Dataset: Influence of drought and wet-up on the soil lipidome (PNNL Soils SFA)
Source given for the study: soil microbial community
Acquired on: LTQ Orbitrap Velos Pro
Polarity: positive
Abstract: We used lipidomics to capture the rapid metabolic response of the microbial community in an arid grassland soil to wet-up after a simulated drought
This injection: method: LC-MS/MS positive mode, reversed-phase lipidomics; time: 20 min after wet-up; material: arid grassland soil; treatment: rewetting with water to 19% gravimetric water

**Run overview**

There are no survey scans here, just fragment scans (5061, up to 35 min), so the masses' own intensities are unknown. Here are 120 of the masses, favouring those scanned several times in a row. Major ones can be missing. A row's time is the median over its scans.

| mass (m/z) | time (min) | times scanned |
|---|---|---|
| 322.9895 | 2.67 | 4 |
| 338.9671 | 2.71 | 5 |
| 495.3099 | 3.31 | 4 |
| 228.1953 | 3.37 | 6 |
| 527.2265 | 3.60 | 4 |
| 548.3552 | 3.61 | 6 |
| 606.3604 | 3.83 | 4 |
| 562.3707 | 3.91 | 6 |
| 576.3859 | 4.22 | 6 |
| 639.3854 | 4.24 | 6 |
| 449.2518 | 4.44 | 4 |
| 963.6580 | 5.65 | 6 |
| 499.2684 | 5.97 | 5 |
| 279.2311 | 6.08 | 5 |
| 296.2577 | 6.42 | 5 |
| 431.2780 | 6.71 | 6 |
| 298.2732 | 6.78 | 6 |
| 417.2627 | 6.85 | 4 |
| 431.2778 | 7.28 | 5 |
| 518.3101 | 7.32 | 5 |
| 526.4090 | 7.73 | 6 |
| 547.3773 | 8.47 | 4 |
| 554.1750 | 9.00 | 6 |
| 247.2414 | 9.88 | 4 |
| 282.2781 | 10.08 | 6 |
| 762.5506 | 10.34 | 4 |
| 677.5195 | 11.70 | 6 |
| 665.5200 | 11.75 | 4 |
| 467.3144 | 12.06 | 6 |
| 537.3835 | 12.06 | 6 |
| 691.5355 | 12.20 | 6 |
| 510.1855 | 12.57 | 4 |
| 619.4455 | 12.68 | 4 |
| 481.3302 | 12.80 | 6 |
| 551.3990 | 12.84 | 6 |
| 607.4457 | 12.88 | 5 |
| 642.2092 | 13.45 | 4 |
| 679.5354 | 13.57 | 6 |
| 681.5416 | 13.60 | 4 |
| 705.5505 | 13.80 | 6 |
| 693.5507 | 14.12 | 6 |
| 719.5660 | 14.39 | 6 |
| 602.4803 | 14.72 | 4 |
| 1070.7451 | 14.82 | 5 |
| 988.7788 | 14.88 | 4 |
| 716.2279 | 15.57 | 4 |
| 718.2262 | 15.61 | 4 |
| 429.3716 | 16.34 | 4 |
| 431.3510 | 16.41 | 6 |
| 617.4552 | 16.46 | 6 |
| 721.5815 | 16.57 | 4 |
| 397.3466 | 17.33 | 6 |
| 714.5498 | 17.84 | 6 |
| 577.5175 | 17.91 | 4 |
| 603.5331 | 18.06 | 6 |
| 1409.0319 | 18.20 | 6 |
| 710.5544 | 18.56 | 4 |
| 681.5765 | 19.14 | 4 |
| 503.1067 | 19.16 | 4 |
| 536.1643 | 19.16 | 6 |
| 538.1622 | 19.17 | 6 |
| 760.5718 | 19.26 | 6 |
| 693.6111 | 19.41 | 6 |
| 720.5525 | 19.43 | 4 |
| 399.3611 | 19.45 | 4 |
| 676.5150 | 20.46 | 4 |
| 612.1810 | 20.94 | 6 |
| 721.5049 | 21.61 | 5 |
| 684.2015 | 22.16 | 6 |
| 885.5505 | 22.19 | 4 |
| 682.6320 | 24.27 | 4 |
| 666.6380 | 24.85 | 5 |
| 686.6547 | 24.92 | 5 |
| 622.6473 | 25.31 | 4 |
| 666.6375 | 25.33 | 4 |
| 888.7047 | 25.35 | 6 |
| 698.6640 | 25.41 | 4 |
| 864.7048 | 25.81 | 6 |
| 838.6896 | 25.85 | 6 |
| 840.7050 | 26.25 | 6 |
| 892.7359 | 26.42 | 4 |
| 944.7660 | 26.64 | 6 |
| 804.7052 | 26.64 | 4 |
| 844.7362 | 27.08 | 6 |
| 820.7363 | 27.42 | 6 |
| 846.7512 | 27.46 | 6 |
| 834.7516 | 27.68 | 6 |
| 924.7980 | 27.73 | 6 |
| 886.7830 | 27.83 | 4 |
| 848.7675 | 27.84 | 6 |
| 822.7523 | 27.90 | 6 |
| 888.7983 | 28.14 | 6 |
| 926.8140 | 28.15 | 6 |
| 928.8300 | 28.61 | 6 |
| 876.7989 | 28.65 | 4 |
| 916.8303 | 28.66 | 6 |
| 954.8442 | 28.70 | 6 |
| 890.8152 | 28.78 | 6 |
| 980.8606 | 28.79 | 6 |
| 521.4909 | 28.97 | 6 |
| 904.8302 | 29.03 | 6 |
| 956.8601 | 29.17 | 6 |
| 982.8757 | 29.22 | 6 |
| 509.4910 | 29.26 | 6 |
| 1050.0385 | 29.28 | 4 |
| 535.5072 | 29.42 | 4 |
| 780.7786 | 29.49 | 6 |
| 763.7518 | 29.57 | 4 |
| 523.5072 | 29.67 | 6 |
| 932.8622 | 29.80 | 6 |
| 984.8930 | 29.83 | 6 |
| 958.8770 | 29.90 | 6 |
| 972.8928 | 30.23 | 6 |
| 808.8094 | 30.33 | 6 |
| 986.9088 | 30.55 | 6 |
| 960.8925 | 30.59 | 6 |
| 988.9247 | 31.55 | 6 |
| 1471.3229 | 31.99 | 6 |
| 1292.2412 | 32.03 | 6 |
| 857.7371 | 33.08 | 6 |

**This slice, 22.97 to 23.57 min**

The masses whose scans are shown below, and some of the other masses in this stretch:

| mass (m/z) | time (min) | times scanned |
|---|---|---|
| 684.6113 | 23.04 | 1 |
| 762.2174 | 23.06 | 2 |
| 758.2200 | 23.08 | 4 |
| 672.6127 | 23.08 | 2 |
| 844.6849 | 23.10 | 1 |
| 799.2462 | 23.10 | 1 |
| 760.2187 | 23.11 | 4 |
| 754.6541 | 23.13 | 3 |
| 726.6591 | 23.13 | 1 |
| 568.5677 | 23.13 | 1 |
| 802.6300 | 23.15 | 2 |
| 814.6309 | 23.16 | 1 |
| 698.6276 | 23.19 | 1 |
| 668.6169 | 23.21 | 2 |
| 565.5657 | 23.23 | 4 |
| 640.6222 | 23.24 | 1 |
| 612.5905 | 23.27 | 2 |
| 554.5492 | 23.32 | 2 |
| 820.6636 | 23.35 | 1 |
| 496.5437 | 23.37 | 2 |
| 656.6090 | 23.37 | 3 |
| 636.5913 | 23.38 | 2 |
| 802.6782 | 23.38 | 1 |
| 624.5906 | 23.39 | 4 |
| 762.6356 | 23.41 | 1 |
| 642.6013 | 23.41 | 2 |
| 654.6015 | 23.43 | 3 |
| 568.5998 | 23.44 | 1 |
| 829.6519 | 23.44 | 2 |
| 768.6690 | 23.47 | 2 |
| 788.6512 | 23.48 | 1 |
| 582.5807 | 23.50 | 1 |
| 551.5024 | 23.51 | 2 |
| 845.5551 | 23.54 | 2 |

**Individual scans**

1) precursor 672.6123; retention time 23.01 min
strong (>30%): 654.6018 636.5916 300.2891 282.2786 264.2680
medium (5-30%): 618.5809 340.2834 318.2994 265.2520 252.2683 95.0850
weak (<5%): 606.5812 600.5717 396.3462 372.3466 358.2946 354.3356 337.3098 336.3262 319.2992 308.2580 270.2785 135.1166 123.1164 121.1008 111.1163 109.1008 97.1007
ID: A weak lead: Cer 40:0;O5, C40H81NO6, [M+H]+.
Peaks: 95.0850 = C7H11+; 109.1008 = C8H13+; 252.2683 = C17H34N+; 264.2680 = C18H34N+; 265.2520 = C18H33O+; 282.2786 = C18H36NO+; 300.2891 = C18H38NO2+; 318.2994 = C18H40NO3+; 337.3098 = C22H41O2+; 340.2834 = C20H38NO3+; 618.5809 = C40H76NO3+ (loss of 3 H2O); 636.5916 = C40H78NO4+ (loss of 2 H2O); 654.6018 = C40H80NO5+ (loss of H2O)

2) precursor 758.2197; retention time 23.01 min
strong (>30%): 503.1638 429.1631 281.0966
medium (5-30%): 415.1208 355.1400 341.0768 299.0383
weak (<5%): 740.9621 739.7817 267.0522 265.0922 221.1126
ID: Reads as siloxane background ion. This scan alone may not settle the call.

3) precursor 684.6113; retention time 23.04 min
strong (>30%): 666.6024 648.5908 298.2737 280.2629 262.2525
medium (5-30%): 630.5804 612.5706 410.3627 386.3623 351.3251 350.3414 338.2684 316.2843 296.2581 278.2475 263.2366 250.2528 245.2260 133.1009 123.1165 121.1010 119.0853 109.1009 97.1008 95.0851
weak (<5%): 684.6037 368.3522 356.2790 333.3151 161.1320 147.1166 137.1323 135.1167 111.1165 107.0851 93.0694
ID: A weak lead: Cer 41:1;O5, C41H81NO6, [M+H]+.
Peaks: 95.0851 = C7H11+; 97.1008 = C7H13+; 109.1009 = C8H13+; 111.1165 = C8H15+; 119.0853 = C9H11+; 121.1010 = C9H13+; 123.1165 = C9H15+; 133.1009 = C10H13+; 135.1167 = C10H15+; 245.2260 = C18H29+; 250.2528 = C17H32N+; 262.2525 = C18H32N+; 263.2366 = C18H31O+; 278.2475 = C18H32NO+; 280.2629 = C18H34NO+; 296.2581 = C18H34NO2+; 298.2737 = C18H36NO2+; 316.2843 = C18H38NO3+; 333.3151 = C23H41O+; 338.2684 = C20H36NO3+; 350.3414 = C23H44NO+; 351.3251 = C23H43O2+; 368.3522 = C23H46NO2+; 386.3623 = C23H48NO3+; 410.3627 = C25H48NO3+; 612.5706 = C41H74NO2+; 630.5804 = C41H76NO3+ (loss of 3 H2O); 648.5908 = C41H78NO4+ (loss of 2 H2O); 666.6024 = C41H80NO5+ (loss of H2O); 684.6037 = C41H82NO6+ precursor

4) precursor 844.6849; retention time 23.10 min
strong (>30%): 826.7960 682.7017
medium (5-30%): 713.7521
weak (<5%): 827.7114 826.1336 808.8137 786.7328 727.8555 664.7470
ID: Tentative composition C48H94NO10+. This scan alone may not settle the call.

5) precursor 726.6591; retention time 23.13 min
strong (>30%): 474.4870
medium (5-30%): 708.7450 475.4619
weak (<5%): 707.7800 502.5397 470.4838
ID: Tentative composition C44H88NO6+. This scan alone may not settle the call.

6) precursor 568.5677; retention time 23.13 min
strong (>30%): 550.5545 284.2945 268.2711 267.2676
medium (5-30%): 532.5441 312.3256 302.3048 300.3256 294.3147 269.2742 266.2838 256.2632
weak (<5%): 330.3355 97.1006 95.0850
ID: A weak lead: Cer 36:0;O2, C36H73NO3, [M+H]+. This scan alone may not settle the call.
Peaks: 256.2632 = C16H34NO+; 266.2838 = C18H36N+; 267.2676 = C18H35O+; 284.2945 = C18H38NO+; 294.3147 = C20H40N+; 300.3256 = C19H42NO+; 302.3048 = C18H40NO2+; 312.3256 = C20H42NO+; 532.5441 = C36H70NO+ (loss of 2 H2O); 550.5545 = C36H72NO2+ (loss of H2O)

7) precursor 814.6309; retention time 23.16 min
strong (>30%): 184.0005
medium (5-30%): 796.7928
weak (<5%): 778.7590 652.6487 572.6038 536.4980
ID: Tentative composition C46H89NO8P+. This scan alone may not settle the call.
Peaks: 184.0005 = C3H7NO6P+

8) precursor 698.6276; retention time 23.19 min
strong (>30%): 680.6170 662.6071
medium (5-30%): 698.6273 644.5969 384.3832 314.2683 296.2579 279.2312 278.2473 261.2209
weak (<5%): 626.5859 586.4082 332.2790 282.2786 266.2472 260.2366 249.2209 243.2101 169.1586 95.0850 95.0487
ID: Likely formula C42H83NO6 ([M+H]+, ion C42H84NO6+).
Peaks: 261.2209 = C18H29O+; 278.2473 = C18H32NO+; 279.2312 = C18H31O2+; 296.2579 = C18H34NO2+; 314.2683 = C18H36NO3+; 384.3832 = C24H50NO2+; 644.5969 = C42H78NO3+ (loss of 3 H2O); 662.6071 = C42H80NO4+ (loss of 2 H2O); 680.6170 = C42H82NO5+ (loss of H2O); 698.6273 = C42H84NO6+ precursor

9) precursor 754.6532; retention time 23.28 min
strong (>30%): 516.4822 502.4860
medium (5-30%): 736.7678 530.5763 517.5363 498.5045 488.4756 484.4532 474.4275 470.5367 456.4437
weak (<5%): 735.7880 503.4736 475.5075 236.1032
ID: Ion formula C45H88NO7+; adduct and structure open. This scan alone may not settle the call.

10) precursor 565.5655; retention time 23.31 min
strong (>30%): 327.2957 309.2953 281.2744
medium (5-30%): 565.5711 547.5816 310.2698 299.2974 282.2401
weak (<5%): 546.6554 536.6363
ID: Ion formula C36H73N2O2+; adduct and structure open. This scan alone may not settle the call. Some main peaks are unassigned, so the spectrum may be mixed.

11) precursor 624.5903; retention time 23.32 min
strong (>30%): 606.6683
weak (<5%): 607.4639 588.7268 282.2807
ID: Tentative composition C39H78NO4+. This scan alone may not settle the call. Some main peaks are unassigned, so the spectrum may be mixed.

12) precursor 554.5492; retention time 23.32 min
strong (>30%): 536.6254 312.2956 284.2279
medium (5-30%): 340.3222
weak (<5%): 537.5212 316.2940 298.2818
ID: Tentative composition C35H72NO3+. Some main peaks are unassigned, so the spectrum may be mixed.

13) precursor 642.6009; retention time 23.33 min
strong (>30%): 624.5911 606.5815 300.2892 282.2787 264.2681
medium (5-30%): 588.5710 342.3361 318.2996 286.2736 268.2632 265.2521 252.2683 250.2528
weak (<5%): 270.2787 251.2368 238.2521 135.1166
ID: Lipid Cer 39:0;O4 (C39H79NO5, [M+H]+); chains and positions are not fixed.
Peaks: 250.2528 = C17H32N+; 252.2683 = C17H34N+; 264.2681 = C18H34N+; 265.2521 = C18H33O+; 268.2632 = C17H34NO+; 282.2787 = C18H36NO+; 286.2736 = C17H36NO2+; 300.2892 = C18H38NO2+; 318.2996 = C18H40NO3+; 342.3361 = C21H44NO2+; 588.5710 = C39H74NO2+ (loss of 3 H2O); 606.5815 = C39H76NO3+ (loss of 2 H2O); 624.5911 = C39H78NO4+ (loss of H2O)

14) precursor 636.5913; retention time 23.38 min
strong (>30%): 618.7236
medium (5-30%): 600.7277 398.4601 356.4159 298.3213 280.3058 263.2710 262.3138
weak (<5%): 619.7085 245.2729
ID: Ion formula C40H78NO4+; adduct and structure open. This scan alone may not settle the call. Some main peaks are unassigned, so the spectrum may be mixed.

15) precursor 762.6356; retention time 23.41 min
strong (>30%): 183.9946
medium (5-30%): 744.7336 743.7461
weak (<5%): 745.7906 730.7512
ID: Tentative composition C43H89NO7P+. This scan alone may not settle the call.

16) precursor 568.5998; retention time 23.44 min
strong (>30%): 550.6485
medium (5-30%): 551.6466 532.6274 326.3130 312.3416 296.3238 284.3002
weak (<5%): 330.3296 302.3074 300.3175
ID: Reads as inorganic or metal-containing ion. This scan alone may not settle the call.

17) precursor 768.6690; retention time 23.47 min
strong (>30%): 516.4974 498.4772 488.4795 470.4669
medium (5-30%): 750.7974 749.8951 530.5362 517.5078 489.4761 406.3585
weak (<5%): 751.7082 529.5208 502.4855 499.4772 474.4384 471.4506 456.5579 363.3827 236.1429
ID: Likely formula C46H89NO7 ([M+H]+, ion C46H90NO7+). Likely class: Glycerolipids. This scan alone may not settle the call.
Peaks: 236.1429 = C17H18N+; 406.3585 = C30H46+•; 488.4795 = C33H62NO+; 516.4974 = C31H66NO4+

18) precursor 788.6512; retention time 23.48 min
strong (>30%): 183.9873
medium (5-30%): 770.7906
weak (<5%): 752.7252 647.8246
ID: Tentative composition C45H91NO7P+. This scan alone may not settle the call.

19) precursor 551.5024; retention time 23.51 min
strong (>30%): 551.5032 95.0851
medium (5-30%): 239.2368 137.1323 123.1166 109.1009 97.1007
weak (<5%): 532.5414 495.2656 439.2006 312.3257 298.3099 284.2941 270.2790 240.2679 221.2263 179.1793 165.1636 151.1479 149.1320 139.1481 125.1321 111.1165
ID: Ion formula C35H67O4+; adduct and structure open.
Peaks: 95.0851 = C7H11+; 97.1007 = C7H13+; 109.1009 = C8H13+; 111.1165 = C8H15+; 123.1166 = C9H15+; 125.1321 = C9H17+; 137.1323 = C10H17+; 151.1479 = C11H19+; 165.1636 = C12H21+; 221.2263 = C16H29+; 239.2368 = C16H31O+; 551.5032 = C35H67O4+ precursor

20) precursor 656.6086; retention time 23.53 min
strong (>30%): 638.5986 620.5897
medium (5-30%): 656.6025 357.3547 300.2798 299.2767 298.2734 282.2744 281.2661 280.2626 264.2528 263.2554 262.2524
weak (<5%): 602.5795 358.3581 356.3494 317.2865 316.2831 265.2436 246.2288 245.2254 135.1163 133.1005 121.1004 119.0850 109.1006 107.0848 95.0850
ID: Tentative composition C40H80NO5+. The selected precursor is its M+2 isotope peak.

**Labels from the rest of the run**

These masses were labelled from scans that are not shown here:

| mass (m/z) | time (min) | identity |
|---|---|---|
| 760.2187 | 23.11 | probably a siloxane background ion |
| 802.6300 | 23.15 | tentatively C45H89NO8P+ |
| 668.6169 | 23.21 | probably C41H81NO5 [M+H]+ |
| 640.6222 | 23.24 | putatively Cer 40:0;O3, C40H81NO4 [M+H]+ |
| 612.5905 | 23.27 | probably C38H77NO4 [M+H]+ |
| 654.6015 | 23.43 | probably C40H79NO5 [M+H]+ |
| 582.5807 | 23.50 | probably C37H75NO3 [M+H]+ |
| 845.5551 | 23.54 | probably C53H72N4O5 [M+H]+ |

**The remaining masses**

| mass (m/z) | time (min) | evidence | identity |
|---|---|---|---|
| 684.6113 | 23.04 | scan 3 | tentatively Cer 41:1;O5, C41H81NO6 [M+H]+ |
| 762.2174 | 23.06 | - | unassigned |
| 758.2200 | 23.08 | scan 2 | probably a siloxane background ion |
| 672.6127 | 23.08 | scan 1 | tentatively Cer 40:0;O5, C40H81NO6 [M+H]+ |
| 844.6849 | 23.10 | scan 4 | tentatively C48H94NO10+ |
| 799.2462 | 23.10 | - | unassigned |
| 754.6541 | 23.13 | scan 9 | probably C45H88NO7+ |
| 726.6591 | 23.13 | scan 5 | tentatively C44H88NO6+ |
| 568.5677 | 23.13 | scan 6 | tentatively Cer 36:0;O2, C36H73NO3 [M+H]+ |
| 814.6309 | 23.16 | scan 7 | tentatively C46H89NO8P+ |
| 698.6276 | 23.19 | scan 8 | probably C42H83NO6 [M+H]+ |
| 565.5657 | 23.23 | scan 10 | probably C36H73N2O2+ (the spectrum may be mixed) |
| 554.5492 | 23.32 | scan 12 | tentatively C35H72NO3+ (the spectrum may be mixed) |
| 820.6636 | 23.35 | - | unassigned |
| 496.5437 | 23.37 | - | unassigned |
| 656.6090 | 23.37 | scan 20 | perhaps an isotope peak of C40H80NO5+ |
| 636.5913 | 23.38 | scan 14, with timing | probably [M+H-H2O]+ of the molecule that gives 654.6015 (C40H79NO5) |
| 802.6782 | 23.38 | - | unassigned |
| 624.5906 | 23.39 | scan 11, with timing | probably [M+H-H2O]+ of the molecule that gives 642.6013 (Cer 39:0;O4) |
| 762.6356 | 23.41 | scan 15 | tentatively C43H89NO7P+ |
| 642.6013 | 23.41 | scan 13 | Cer 39:0;O4, C39H79NO5 [M+H]+ |
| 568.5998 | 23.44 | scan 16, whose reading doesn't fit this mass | unassigned |
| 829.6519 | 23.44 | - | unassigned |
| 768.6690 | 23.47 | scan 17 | probably C46H89NO7 [M+H]+ |
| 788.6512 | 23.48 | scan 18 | tentatively C45H91NO7P+ |
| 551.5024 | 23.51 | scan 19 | C35H67O4+ |

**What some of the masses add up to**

- At 23.41 min, 2 masses probably come from one molecule, Cer 39:0;O4 (C39H79NO5): 642.6013 [M+H]+ and 624.5906 [M+H-H2O]+.
- At 23.43 min, 2 masses probably come from one molecule, C40H79NO5: 654.6015 [M+H]+ and 636.5913 [M+H-H2O]+.